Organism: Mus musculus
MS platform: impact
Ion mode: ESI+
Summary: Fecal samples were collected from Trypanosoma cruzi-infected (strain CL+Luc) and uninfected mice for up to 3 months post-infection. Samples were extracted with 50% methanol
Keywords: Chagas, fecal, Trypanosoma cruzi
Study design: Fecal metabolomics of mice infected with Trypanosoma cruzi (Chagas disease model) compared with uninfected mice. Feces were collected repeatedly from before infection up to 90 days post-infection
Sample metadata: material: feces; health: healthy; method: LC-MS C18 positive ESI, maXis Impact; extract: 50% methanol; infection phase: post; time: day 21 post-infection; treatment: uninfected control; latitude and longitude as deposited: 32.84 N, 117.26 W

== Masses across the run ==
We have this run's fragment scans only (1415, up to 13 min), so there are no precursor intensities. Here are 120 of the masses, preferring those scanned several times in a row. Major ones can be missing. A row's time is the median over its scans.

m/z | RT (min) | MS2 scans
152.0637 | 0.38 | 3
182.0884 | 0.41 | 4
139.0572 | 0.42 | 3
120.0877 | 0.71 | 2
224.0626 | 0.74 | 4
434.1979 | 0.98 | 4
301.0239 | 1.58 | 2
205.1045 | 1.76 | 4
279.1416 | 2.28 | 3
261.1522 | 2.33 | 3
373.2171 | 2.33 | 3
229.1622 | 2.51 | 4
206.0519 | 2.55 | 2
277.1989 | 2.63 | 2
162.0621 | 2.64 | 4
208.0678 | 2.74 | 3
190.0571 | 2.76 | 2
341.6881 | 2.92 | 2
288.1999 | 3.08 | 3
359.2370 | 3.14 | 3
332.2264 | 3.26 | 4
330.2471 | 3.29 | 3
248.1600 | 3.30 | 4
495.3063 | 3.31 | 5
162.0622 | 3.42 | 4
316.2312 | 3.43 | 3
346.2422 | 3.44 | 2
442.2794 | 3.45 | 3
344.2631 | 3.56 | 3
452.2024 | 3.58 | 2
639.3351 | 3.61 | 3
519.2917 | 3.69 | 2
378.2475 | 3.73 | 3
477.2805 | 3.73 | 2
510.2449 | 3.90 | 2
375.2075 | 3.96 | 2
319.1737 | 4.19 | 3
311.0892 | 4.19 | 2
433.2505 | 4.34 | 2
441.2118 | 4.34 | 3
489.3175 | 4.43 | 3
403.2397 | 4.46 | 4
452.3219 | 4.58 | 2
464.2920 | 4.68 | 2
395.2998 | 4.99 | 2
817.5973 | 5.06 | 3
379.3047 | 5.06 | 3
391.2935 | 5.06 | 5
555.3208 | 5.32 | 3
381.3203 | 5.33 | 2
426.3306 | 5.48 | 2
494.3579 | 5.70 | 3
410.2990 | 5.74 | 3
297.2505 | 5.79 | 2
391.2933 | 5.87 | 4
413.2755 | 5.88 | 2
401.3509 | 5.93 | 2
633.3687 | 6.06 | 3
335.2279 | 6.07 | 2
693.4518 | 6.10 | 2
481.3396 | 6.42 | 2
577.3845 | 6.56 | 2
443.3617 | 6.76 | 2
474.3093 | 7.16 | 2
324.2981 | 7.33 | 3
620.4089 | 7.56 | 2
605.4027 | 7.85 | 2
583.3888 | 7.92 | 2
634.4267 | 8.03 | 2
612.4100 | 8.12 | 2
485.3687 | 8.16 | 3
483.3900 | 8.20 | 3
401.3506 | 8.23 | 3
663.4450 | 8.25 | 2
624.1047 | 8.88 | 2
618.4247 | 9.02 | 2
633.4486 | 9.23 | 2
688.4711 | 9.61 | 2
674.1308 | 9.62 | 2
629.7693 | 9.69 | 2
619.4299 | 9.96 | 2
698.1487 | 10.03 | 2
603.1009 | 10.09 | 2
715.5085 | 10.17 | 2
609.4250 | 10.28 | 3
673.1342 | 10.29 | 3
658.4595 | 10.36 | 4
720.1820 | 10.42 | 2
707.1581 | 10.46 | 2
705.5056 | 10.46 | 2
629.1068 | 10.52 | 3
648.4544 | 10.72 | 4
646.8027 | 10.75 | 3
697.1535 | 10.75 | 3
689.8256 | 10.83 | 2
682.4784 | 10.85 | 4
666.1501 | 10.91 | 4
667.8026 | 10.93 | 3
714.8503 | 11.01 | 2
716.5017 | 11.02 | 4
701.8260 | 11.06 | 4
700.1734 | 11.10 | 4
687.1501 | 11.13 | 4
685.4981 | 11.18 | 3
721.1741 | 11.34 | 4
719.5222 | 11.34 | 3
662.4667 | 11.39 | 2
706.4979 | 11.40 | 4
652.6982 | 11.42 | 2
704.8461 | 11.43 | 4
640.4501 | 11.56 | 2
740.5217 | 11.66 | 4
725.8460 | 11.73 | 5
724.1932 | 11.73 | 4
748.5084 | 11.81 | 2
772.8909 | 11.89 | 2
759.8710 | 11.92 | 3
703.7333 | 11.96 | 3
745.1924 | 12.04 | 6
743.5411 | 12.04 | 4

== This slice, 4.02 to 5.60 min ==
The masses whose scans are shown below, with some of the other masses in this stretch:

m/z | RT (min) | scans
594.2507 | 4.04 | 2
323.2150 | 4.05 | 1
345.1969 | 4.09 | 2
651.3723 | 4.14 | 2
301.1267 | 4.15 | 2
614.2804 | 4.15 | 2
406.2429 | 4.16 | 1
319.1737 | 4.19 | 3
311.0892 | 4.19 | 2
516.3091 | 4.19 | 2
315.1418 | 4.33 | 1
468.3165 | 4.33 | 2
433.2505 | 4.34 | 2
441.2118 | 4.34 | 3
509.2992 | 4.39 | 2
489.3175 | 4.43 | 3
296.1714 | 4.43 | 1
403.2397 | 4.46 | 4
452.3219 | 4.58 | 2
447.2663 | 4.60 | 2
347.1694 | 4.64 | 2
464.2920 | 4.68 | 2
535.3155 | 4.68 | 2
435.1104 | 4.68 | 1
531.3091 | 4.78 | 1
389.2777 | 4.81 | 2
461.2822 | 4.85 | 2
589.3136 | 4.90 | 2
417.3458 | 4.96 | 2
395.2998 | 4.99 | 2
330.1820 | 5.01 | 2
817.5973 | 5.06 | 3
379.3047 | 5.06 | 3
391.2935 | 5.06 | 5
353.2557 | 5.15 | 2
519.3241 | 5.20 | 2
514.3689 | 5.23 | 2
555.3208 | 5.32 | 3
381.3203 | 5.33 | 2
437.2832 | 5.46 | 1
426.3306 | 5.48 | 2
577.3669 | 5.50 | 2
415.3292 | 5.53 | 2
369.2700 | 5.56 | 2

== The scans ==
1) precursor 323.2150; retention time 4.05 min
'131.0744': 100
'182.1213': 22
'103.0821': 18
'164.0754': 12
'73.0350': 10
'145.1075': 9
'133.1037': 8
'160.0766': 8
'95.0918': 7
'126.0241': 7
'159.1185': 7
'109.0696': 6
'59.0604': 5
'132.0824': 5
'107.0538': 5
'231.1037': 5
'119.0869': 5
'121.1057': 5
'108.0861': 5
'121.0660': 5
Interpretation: Small ions: 159.1185 C12H15+, 132.0824 C9H10N+, 119.0869 C9H11+, 59.0604 C2H7N2+.

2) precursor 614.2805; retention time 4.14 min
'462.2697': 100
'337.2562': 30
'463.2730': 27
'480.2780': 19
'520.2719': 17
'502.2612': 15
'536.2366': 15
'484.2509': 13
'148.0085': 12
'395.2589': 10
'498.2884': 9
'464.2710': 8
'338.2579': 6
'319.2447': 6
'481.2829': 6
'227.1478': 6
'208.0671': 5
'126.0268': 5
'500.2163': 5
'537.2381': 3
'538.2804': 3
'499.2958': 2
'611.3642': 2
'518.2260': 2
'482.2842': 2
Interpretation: Precursor loses C6H6 to 536.2366. Tentative formulas, best first: C33H44NO8S+ 0.09.

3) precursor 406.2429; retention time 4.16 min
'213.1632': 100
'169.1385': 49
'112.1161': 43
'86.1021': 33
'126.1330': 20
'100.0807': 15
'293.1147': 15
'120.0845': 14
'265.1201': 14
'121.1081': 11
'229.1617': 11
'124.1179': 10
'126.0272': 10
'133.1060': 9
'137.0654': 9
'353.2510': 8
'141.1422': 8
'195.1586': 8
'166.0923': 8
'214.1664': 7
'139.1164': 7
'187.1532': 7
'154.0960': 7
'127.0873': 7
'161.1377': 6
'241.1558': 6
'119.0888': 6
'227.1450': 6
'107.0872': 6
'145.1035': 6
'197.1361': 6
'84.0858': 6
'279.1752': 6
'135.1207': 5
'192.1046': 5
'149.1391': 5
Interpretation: Tentative composition C17H37NNaO8+. This ion alone may not settle the call. Much of the strong signal is not assigned to this ion.

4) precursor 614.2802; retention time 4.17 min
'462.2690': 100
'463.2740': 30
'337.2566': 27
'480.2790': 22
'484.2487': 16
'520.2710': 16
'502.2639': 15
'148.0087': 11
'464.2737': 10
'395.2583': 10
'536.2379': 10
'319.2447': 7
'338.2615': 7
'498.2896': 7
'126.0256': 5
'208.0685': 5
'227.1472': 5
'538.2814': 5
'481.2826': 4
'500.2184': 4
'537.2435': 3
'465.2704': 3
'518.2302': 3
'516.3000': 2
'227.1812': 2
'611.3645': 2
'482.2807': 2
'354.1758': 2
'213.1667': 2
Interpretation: Tentative composition C33H41N3NaO7+. This ion alone may not settle the call.
Annotated peaks: 319.2447: C24H31+; 337.2566: C24H33O+; 462.2690: C29H36NO4+; 536.2379: C27H35N3NaO7+ loss of C6H6

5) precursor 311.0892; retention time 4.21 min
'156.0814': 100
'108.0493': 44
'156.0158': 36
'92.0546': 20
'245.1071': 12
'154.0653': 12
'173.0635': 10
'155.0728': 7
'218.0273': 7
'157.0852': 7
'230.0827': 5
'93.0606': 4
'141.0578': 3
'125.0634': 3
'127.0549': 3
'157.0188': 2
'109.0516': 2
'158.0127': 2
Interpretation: Tentative formulas, best first: C14H19N2O2S2+ 0.30.

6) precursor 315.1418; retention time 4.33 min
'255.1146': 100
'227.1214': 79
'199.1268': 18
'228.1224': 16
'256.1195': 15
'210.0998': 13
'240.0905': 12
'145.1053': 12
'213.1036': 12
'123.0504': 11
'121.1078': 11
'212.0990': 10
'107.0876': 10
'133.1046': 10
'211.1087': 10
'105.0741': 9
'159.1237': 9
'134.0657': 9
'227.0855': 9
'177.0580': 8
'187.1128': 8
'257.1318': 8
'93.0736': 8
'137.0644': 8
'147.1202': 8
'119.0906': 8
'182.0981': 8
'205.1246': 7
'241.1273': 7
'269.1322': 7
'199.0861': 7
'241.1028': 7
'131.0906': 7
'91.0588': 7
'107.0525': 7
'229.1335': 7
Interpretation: Small ions: 159.1237 C6H15N4O+, 107.0876 C8H11+.

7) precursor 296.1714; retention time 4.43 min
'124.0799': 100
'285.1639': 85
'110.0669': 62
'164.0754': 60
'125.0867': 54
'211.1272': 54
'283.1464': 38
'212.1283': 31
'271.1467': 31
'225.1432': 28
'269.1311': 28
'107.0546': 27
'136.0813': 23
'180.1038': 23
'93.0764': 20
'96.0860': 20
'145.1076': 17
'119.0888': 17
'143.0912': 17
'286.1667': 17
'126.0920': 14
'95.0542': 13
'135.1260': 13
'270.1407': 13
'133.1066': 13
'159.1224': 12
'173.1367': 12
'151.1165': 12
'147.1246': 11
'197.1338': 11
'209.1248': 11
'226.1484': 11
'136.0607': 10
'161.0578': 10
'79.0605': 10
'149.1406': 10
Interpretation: Small ions: 149.1406 C5H17N4O+, 147.1246 C5H15N4O+.

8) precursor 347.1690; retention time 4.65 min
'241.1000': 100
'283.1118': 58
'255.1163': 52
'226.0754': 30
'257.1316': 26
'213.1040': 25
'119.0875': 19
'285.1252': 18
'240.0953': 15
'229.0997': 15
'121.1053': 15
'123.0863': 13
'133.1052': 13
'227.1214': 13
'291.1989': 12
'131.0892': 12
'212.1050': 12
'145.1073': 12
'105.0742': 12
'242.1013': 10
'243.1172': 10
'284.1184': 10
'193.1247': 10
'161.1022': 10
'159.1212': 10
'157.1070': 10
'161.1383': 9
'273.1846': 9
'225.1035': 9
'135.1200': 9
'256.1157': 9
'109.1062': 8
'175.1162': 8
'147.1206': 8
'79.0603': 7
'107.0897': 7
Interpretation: Unknown.

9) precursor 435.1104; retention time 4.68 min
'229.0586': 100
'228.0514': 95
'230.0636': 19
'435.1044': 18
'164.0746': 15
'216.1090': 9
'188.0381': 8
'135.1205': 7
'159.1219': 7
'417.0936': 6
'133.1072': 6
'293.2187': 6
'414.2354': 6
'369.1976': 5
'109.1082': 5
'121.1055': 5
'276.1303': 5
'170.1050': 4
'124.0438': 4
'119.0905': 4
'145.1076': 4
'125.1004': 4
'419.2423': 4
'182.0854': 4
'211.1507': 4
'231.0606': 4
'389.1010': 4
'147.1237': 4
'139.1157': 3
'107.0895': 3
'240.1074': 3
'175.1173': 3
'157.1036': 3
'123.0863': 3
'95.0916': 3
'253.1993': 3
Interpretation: Unknown.

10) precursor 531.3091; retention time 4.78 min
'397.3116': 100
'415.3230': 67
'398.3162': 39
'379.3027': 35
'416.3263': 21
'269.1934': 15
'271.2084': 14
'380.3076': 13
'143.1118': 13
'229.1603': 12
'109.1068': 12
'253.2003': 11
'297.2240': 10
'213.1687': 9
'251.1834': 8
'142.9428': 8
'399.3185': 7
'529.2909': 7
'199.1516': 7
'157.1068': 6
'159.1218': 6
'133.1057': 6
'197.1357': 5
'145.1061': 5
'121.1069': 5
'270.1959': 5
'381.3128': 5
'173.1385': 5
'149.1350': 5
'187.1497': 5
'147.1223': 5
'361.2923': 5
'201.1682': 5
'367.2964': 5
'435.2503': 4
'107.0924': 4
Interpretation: Tentative composition C27H48O8P+. This scan alone may not settle the call.

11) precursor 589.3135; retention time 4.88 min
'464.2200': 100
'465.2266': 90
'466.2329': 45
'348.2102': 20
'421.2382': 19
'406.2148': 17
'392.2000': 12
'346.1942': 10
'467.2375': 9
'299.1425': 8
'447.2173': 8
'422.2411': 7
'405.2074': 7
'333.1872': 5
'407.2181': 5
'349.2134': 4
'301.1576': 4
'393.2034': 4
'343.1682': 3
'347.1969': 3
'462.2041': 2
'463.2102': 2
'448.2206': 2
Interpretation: Tentative formulas, best first: C31H45N2O9+ 0.12.

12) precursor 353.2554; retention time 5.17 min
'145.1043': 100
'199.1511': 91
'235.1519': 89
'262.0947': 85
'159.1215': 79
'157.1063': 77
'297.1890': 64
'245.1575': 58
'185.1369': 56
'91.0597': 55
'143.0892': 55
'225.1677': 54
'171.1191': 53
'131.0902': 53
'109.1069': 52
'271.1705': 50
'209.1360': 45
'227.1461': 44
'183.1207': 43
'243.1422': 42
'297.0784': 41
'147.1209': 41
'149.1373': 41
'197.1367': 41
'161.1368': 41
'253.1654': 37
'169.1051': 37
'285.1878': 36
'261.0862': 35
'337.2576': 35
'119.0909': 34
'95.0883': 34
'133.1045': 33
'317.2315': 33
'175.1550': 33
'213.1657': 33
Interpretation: Tentative formulas, best first: C21H37O2S+ 0.19.

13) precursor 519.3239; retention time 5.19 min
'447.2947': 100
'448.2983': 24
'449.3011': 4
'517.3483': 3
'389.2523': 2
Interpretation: Tentative formulas, best first: C32H43N2O4+ 0.10.

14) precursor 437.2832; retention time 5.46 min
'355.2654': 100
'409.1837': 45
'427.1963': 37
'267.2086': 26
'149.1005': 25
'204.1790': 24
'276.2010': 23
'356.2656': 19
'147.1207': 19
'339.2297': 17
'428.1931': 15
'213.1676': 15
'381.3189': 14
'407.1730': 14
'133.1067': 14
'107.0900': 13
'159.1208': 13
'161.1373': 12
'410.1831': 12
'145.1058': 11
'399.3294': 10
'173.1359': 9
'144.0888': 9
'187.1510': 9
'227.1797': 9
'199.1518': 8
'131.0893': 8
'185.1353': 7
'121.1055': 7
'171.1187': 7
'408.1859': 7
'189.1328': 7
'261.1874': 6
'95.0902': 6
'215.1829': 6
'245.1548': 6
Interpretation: Tentative composition C27H42KO2+. This ion alone may not settle the call. Much of the strong signal is not assigned to this ion.

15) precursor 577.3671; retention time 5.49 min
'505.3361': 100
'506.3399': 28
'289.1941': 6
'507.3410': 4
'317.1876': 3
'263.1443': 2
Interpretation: Tentative formulas, best first: C33H54O6P+ 0.32.

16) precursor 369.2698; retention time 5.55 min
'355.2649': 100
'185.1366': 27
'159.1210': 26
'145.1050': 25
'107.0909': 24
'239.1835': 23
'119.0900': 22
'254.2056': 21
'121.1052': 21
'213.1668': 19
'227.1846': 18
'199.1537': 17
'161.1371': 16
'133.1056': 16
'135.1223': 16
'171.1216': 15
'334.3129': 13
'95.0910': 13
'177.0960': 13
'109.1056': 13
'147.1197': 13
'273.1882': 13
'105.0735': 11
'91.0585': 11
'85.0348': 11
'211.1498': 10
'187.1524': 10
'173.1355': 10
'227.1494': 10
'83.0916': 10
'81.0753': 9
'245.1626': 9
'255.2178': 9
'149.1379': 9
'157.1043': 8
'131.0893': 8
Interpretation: Tentative formulas, best first: C19H37N4OS+ 0.10.

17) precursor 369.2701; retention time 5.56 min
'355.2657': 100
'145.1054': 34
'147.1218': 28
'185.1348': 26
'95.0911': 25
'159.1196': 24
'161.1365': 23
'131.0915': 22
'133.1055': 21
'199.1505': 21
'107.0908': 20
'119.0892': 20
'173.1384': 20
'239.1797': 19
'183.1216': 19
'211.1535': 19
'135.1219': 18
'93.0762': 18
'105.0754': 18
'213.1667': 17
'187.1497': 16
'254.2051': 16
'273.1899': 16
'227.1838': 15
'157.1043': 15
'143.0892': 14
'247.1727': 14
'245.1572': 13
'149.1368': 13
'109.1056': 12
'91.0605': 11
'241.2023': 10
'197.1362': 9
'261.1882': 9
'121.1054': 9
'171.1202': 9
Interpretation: Tentative formulas, best first: C19H37N4OS+ 0.12.

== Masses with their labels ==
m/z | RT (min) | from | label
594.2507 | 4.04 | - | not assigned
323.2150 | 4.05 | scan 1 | not assigned
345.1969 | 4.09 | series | probably a PEG-type polymer or detergent, one of a series 44.026 Da apart in neutral mass
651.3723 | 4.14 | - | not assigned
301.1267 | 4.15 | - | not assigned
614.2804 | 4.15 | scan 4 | tentatively C33H41N3NaO7+
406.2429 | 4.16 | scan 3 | tentatively C17H37NNaO8+ (the spectrum may be mixed)
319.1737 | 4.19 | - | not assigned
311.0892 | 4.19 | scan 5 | not assigned
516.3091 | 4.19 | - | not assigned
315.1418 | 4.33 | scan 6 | not assigned
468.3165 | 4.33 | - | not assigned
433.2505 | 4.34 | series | probably a PEG-type polymer or detergent, one of a series 44.026 Da apart in neutral mass
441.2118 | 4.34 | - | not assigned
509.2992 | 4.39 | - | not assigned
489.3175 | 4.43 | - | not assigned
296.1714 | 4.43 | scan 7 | not assigned
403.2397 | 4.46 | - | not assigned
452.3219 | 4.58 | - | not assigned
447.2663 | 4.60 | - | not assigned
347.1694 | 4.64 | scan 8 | not assigned
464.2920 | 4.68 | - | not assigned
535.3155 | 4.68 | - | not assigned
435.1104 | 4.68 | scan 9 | not assigned
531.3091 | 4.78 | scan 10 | tentatively C27H48O8P+
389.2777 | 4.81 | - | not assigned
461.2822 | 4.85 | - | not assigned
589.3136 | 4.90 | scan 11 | not assigned
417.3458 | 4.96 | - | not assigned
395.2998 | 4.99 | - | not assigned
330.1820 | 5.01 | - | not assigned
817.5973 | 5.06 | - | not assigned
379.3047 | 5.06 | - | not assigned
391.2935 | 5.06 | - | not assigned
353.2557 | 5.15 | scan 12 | not assigned
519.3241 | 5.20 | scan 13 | not assigned
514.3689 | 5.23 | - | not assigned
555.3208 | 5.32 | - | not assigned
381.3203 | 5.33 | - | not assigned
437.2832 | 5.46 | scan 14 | tentatively C27H42KO2+ (the spectrum may be mixed)
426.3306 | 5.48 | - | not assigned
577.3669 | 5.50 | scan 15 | not assigned
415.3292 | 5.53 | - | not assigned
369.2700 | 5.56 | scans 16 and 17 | not assigned